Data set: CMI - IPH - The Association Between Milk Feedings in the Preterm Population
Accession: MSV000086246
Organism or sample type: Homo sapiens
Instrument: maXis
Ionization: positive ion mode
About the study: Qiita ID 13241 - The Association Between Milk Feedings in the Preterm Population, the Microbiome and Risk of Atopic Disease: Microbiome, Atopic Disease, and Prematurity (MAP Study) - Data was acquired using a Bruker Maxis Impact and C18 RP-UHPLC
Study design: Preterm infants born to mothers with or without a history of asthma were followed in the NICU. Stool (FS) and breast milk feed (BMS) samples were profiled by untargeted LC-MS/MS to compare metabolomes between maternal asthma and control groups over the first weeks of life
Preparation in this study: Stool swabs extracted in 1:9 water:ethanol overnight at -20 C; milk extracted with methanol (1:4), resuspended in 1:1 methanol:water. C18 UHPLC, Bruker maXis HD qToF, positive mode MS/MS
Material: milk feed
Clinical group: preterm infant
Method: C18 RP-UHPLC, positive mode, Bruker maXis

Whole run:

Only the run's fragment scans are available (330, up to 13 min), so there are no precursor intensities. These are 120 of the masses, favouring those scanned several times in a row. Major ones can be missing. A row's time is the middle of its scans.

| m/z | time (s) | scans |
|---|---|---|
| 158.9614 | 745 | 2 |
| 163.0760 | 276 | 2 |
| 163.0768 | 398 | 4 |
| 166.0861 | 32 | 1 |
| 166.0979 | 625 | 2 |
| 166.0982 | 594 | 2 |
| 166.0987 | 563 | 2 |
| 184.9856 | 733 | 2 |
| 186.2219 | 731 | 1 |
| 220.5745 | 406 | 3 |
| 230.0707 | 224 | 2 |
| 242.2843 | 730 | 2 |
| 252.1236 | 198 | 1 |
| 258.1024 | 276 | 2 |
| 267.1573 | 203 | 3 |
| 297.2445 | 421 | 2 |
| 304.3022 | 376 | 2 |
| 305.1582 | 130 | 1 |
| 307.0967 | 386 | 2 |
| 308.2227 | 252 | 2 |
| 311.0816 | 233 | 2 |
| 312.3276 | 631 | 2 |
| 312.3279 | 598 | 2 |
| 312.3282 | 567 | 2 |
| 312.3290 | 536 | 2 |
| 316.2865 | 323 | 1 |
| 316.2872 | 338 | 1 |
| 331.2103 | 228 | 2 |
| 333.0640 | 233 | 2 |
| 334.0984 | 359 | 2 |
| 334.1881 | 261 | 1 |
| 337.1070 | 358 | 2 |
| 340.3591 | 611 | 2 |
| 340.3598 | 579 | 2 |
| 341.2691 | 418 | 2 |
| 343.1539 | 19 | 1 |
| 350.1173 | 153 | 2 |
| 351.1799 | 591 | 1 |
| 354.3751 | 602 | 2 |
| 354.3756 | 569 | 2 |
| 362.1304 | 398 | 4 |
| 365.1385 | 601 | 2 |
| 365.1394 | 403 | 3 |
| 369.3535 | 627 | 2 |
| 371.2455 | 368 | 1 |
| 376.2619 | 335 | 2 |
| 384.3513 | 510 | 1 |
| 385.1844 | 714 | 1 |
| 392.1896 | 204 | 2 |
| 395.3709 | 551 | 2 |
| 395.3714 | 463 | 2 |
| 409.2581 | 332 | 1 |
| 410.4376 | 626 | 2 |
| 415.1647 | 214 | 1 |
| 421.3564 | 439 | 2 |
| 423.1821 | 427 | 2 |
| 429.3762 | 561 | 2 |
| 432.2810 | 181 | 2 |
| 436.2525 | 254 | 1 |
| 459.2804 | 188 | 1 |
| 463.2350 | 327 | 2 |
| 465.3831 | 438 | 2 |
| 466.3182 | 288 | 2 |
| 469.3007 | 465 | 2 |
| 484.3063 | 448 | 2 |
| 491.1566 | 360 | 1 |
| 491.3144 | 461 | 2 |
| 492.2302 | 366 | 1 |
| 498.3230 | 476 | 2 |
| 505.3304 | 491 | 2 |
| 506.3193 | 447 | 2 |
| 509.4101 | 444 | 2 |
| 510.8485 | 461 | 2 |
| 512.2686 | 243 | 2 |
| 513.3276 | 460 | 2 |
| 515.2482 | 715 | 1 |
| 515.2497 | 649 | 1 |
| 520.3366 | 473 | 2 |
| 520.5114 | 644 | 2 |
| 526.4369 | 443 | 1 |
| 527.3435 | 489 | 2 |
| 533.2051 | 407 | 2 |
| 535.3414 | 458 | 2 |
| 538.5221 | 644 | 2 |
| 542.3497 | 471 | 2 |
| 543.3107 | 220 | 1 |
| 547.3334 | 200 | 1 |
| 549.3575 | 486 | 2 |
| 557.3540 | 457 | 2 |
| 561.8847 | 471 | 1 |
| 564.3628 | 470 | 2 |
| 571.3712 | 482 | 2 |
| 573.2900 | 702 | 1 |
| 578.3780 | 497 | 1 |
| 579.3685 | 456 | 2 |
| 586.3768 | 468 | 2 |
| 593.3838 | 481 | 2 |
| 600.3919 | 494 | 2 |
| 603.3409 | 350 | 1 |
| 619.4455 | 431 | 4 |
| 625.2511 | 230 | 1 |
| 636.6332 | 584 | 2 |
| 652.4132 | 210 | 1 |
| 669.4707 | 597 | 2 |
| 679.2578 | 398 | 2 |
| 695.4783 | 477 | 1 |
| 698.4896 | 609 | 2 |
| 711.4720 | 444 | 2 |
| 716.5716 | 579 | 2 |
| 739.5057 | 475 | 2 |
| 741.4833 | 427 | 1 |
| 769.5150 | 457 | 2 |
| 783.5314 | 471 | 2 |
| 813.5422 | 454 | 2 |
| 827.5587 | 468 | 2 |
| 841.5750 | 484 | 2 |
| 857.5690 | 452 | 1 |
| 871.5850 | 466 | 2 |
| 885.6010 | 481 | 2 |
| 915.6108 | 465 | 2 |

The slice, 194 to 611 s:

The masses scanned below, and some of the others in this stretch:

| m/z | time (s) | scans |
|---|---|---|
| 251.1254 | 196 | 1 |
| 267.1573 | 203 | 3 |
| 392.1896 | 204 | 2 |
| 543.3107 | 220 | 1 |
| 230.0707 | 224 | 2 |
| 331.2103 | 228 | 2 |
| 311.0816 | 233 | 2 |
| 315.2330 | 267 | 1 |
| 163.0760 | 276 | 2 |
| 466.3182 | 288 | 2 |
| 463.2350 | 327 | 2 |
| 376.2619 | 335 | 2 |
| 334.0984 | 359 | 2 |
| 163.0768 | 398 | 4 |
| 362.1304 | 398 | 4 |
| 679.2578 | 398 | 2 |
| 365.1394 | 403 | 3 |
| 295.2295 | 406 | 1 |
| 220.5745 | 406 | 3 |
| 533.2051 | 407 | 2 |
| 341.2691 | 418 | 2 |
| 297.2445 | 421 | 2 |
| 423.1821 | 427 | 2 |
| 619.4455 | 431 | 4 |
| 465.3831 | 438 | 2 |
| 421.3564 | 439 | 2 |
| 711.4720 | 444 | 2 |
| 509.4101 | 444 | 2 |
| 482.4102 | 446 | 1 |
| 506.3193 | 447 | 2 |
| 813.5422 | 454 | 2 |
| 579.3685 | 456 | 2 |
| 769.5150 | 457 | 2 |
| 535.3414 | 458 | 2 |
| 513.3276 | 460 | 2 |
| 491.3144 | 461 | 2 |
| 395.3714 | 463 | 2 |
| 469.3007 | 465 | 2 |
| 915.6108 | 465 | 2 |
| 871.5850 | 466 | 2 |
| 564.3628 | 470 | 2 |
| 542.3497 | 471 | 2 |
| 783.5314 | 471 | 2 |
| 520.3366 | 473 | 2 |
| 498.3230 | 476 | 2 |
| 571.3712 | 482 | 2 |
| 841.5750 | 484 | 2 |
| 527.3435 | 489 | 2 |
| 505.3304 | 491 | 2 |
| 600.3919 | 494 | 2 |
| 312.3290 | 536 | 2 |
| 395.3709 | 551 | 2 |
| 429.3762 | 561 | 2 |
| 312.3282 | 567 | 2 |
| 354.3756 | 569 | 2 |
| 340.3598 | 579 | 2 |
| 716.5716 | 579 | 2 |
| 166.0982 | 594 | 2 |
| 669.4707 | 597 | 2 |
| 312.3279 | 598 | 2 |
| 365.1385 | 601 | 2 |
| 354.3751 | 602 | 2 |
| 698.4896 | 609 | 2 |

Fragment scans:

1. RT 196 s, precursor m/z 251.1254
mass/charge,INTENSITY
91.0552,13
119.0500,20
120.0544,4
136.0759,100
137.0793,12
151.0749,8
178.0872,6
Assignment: Formula candidates: C9H19N2O6+, score 0.14.

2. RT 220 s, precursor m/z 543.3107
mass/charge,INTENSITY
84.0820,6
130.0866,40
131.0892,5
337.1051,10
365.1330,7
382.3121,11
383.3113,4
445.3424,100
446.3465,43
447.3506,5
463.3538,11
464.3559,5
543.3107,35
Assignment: Neutral losses: SO3 to 463.3538. Low-mass fragments fit 84.0820 C5H10N+.

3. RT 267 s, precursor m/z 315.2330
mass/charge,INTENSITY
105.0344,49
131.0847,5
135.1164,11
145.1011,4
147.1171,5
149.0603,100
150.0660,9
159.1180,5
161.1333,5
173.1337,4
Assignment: Ion formula probably C21H31O2+.
Assigned peaks: m/z 105.0344 C7H5O+ | m/z 131.0847 C10H11+ | m/z 135.1164 C10H15+ | m/z 145.1011 C11H13+ | m/z 147.1171 C11H15+ | m/z 149.0603 C9H9O2+ | m/z 159.1180 C12H15+ | m/z 161.1333 C12H17+ | m/z 173.1337 C13H17+

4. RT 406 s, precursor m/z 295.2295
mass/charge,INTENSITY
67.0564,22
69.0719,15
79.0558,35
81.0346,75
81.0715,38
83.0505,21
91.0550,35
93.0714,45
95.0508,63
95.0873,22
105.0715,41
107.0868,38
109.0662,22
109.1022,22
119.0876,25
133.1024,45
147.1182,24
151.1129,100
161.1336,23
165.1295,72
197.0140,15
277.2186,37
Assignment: Probably FA 18:3;O, C18H30O3, as [M+H]+.
Assigned peaks: m/z 79.0558 C6H7+ | m/z 81.0346 C5H5O+ | m/z 81.0715 C6H9+ | m/z 83.0505 C5H7O+ | m/z 91.0550 C7H7+ | m/z 93.0714 C7H9+ | m/z 95.0508 C6H7O+ | m/z 95.0873 C7H11+ | m/z 105.0715 C8H9+ | m/z 107.0868 C8H11+ | m/z 109.0662 C7H9O+ | m/z 109.1022 C8H13+ | m/z 133.1024 C10H13+ | m/z 147.1182 C11H15+ | m/z 151.1129 C10H15O+ | m/z 161.1336 C12H17+ | m/z 165.1295 C11H17O+ | m/z 277.2186 C18H29O2+

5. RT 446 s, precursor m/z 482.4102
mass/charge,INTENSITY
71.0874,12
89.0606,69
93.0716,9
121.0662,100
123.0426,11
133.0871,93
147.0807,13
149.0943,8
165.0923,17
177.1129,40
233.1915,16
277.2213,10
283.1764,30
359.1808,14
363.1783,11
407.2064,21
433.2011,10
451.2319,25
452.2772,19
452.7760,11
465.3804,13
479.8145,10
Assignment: Ion formula probably C25H56NO7+. This spectrum alone may not be enough to confirm it.
Ranked candidates for C25H52O7 [M+NH4]+: CCCCCCCCCCCCCOCCOCCOCCOCCOCCOCCO 0.14 | CCCCCCCCCCCC(C)OCCOCCOCCOCCOCCOCCO (in silico) 0.03 | other 0.83
Assigned peaks: m/z 93.0716 C7H9+ | m/z 121.0662 C8H9O+ | m/z 147.0807 C10H11O+ | m/z 165.0923 C10H13O2+ | m/z 233.1915 C16H25O+ | m/z 283.1764 C12H27O7+ | m/z 465.3804 C25H53O7+

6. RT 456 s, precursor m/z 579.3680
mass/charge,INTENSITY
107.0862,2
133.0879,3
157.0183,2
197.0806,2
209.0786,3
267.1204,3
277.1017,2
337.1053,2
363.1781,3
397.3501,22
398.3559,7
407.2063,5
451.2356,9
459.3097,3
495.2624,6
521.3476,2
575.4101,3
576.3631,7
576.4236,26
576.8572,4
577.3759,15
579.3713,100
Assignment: Low-mass fragments fit 107.0862 C8H11+.

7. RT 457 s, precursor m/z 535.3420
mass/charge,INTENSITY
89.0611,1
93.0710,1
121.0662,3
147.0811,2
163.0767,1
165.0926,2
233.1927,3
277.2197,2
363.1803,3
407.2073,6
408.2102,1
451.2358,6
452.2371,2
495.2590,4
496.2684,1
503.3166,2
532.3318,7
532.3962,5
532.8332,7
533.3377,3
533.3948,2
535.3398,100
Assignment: Neutral losses: CH4O to 503.3166. Low-mass fragments fit 93.0710 C7H9+, 89.0611 C4H9O2+. Commonly read as 89.0611 (polyethylene glycol unit), though other structures fit.

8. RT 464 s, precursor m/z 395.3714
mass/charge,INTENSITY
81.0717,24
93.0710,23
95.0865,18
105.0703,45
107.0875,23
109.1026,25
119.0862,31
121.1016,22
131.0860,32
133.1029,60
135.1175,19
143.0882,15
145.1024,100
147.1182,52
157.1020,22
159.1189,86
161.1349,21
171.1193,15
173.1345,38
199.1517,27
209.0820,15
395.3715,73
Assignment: Likely formula C29H50O2 ([M+H-2H2O]+, ion C29H47+). Likely class: Steroids and steroid derivatives.
Assigned peaks: m/z 93.0710 C7H9+ | m/z 95.0865 C7H11+ | m/z 105.0703 C8H9+ | m/z 109.1026 C8H13+ | m/z 119.0862 C9H11+ | m/z 121.1016 C9H13+ | m/z 131.0860 C10H11+ | m/z 133.1029 C10H13+ | m/z 135.1175 C10H15+ | m/z 145.1024 C11H13+ | m/z 147.1182 C11H15+ | m/z 157.1020 C12H13+ | m/z 159.1189 C12H15+ | m/z 173.1345 C13H17+ | m/z 395.3715 C29H47+ precursor

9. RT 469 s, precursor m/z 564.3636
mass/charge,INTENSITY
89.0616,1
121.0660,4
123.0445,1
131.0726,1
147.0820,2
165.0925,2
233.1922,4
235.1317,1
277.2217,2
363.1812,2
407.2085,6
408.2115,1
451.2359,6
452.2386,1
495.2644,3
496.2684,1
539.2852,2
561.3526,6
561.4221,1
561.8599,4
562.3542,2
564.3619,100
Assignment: Low-mass fragments fit 89.0616 C4H9O2+. Commonly read as 89.0616 (polyethylene glycol unit), though other structures fit.

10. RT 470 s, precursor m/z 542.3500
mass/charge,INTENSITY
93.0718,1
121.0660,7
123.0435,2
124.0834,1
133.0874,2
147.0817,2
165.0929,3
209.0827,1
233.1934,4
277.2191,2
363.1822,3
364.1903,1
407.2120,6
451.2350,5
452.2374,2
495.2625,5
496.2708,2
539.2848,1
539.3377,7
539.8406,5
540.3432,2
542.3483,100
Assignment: Unassigned.

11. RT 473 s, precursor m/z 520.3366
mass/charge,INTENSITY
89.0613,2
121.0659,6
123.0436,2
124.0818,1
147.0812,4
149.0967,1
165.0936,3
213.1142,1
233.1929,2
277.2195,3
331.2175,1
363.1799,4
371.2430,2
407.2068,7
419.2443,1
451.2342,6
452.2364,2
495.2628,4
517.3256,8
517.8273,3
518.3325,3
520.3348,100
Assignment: Low-mass fragments fit 89.0613 C4H9O2+. Commonly read as 89.0613 (polyethylene glycol unit), though other structures fit.

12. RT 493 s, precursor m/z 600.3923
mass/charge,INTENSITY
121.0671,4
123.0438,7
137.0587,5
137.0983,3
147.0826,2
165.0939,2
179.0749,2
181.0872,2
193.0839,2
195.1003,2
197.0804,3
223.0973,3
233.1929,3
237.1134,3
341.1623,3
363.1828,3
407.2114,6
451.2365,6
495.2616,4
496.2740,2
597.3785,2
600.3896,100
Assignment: Not annotated.

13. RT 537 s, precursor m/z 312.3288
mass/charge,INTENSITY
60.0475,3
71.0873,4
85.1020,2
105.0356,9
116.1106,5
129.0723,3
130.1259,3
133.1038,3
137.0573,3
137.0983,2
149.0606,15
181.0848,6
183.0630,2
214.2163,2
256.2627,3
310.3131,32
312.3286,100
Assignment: Ion formula probably C20H42NO+. A better scan would help confirm this.

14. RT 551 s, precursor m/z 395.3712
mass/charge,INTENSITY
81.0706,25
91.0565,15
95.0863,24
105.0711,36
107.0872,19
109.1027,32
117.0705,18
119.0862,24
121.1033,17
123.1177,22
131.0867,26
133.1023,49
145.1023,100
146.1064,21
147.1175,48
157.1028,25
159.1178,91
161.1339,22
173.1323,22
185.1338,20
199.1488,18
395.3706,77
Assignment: Likely formula C29H50O2 ([M+H-2H2O]+, ion C29H47+). Likely class: Steroids and steroid derivatives.
Assigned peaks: m/z 81.0706 C6H9+ | m/z 95.0863 C7H11+ | m/z 105.0711 C8H9+ | m/z 107.0872 C8H11+ | m/z 109.1027 C8H13+ | m/z 117.0705 C9H9+ | m/z 119.0862 C9H11+ | m/z 123.1177 C9H15+ | m/z 131.0867 C10H11+ | m/z 133.1023 C10H13+ | m/z 145.1023 C11H13+ | m/z 147.1175 C11H15+ | m/z 157.1028 C12H13+ | m/z 159.1178 C12H15+ | m/z 161.1339 C12H17+ | m/z 173.1323 C13H17+ | m/z 185.1338 C14H17+ | m/z 199.1488 C15H19+ | m/z 395.3706 C29H47+ precursor

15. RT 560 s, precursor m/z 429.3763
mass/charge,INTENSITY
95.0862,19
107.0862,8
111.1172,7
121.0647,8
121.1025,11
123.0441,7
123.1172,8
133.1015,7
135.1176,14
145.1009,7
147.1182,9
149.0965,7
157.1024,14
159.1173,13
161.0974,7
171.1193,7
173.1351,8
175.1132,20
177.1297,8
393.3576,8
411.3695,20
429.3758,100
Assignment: Ion formula probably C29H49O2+.
Assigned peaks: m/z 95.0862 C7H11+ | m/z 107.0862 C8H11+ | m/z 111.1172 C8H15+ | m/z 121.0647 C8H9O+ | m/z 121.1025 C9H13+ | m/z 123.0441 C7H7O2+ | m/z 123.1172 C9H15+ | m/z 133.1015 C10H13+ | m/z 135.1176 C10H15+ | m/z 145.1009 C11H13+ | m/z 147.1182 C11H15+ | m/z 149.0965 C10H13O+ | m/z 157.1024 C12H13+ | m/z 159.1173 C12H15+ | m/z 161.0974 C11H13O+ | m/z 175.1132 C12H15O+ | m/z 177.1297 C12H17O+ | m/z 429.3758 C29H49O2+ precursor

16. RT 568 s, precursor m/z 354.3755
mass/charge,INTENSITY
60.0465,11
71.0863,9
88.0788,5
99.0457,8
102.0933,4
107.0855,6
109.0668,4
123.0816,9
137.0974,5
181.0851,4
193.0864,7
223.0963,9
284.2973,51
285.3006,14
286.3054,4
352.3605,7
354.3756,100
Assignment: Likely amylamine-C18:0, CCCCCCCCCCCCCCCCCC(=O)NCCCCC or a close isomer (C23H47NO, [M+H]+).

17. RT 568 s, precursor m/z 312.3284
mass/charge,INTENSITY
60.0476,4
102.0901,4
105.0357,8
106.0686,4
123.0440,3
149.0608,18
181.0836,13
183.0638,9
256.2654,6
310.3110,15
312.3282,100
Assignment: Ion formula probably C20H42NO+.

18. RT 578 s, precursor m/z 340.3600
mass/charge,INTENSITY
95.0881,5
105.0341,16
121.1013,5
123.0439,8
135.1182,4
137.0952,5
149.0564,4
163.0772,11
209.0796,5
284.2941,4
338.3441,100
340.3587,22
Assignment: Composition C22H46NO+; not identified further.

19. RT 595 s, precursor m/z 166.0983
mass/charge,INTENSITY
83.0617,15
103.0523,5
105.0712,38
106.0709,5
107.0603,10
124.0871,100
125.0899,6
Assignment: Ion formula probably C8H12N3O+.
Assigned peaks: m/z 83.0617 C4H7N2+ | m/z 107.0603 C6H7N2+ | m/z 124.0871 C6H10N3+

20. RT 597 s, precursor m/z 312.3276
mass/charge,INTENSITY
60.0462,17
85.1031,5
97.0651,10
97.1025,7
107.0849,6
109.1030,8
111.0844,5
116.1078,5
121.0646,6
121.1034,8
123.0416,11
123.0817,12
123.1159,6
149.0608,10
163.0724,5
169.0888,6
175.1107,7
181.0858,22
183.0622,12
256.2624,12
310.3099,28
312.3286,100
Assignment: Likely formula C20H41NO ([M+H]+, ion C20H42NO+).

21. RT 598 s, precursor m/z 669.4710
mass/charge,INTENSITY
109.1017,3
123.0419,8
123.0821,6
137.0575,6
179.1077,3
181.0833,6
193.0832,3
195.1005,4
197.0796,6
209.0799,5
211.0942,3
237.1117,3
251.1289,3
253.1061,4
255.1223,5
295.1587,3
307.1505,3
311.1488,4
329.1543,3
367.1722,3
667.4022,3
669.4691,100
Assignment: Low-mass fragments fit 123.0821 C8H11O+, 109.1017 C8H13+. Formula candidates: C39H66NaO7+, score 0.09.

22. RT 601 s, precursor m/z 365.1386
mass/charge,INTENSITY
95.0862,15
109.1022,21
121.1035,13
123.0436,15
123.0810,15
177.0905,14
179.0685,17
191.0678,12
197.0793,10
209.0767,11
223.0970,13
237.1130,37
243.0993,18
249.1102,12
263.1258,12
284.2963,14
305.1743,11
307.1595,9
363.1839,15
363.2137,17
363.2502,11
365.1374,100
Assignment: Low-mass fragments fit 109.1022 C8H13+, 95.0862 C7H11+. Formula candidates: C14H25N2O7S+, score 0.09.

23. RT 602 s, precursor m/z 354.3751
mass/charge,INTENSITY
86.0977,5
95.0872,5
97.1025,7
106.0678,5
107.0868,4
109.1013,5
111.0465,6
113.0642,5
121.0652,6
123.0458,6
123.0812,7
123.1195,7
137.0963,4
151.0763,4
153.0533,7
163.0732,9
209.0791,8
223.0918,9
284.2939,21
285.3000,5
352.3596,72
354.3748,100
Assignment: Composition C23H48NO+; not identified further.

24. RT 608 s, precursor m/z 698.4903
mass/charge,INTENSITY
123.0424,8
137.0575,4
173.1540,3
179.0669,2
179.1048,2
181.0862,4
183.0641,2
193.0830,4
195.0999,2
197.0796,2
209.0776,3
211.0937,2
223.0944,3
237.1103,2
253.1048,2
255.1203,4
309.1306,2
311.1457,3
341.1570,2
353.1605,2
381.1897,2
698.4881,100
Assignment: Unknown.

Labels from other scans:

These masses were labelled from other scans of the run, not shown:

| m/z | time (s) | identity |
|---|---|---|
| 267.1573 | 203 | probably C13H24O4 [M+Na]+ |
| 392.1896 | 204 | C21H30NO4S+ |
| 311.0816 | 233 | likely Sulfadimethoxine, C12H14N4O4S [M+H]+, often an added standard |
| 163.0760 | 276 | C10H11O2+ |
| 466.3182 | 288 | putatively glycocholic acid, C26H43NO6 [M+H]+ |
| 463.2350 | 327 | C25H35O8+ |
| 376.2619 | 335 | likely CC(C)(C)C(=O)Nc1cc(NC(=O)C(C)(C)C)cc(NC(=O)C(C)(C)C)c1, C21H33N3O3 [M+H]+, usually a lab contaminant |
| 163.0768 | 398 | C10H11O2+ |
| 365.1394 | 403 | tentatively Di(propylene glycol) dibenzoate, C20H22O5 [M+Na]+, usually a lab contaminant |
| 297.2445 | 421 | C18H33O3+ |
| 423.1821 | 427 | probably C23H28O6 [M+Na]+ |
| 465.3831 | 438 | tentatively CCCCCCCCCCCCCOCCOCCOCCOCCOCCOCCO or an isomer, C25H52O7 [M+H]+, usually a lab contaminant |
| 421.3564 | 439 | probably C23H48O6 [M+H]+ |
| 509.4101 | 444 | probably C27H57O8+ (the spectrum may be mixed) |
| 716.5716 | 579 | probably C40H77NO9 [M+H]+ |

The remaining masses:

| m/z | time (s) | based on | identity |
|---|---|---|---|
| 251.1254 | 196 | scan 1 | unknown |
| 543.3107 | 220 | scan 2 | unknown |
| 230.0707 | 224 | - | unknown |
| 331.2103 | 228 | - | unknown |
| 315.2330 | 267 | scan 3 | tentatively C21H31O2+ |
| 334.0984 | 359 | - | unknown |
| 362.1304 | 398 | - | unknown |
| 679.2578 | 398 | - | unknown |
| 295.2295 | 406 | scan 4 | likely FA 18:3;O, C18H30O3 [M+H]+ |
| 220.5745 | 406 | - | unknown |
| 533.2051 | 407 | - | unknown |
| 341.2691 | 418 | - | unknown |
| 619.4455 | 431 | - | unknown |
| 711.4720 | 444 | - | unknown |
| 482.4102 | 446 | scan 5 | tentatively C25H56NO7+ |
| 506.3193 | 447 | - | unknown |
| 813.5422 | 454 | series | likely a PEG-type polymer or detergent, one of a series with steps of C2H4O |
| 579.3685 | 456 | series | likely a PEG-type polymer or detergent, one of a series with steps of C2H4O |
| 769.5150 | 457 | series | likely a PEG-type polymer or detergent, one of a series with steps of C2H4O |
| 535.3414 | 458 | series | likely a PEG-type polymer or detergent, one of a series with steps of C2H4O |
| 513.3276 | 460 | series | likely a PEG-type polymer or detergent, one of a series with steps of C2H4O |
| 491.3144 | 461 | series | likely a PEG-type polymer or detergent, one of a series with steps of C2H4O |
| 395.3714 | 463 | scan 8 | probably C29H50O2 [M+H-2H2O]+ |
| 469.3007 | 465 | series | likely a PEG-type polymer or detergent, one of a series with steps of C2H4O |
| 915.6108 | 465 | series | likely a PEG-type polymer or detergent, one of a series with steps of C2H4O |
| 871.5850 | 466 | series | likely a PEG-type polymer or detergent, one of a series with steps of C2H4O |
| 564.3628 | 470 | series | likely a PEG-type polymer or detergent, one of a series with steps of C2H4O |
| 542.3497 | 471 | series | likely a PEG-type polymer or detergent, one of a series with steps of C2H4O |
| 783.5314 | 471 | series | likely a PEG-type polymer or detergent, one of a series with steps of C2H4O |
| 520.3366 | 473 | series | likely a PEG-type polymer or detergent, one of a series with steps of C2H4O |
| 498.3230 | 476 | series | likely a PEG-type polymer or detergent, one of a series with steps of C2H4O |
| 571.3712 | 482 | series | likely a PEG-type polymer or detergent, one of a series with steps of C2H4O |
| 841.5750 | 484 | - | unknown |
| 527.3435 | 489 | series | likely a PEG-type polymer or detergent, one of a series with steps of C2H4O |
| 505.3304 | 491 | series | likely a PEG-type polymer or detergent, one of a series with steps of C2H4O |
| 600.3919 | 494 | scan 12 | unknown |
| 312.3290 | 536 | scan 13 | tentatively C20H42NO+ |
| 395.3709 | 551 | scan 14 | probably C29H50O2 [M+H-2H2O]+ |
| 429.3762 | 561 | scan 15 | tentatively C29H49O2+ |
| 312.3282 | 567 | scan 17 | tentatively C20H42NO+ |
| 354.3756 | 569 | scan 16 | likely amylamine-C18:0 or an isomer, C23H47NO [M+H]+ |
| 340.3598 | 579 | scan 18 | probably C22H46NO+ |
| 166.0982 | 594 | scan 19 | tentatively C8H12N3O+ |
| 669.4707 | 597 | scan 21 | unknown |
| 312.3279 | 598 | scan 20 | probably C20H41NO [M+H]+ |
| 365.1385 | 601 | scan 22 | unknown |
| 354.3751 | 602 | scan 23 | probably C23H48NO+ |
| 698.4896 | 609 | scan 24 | unknown |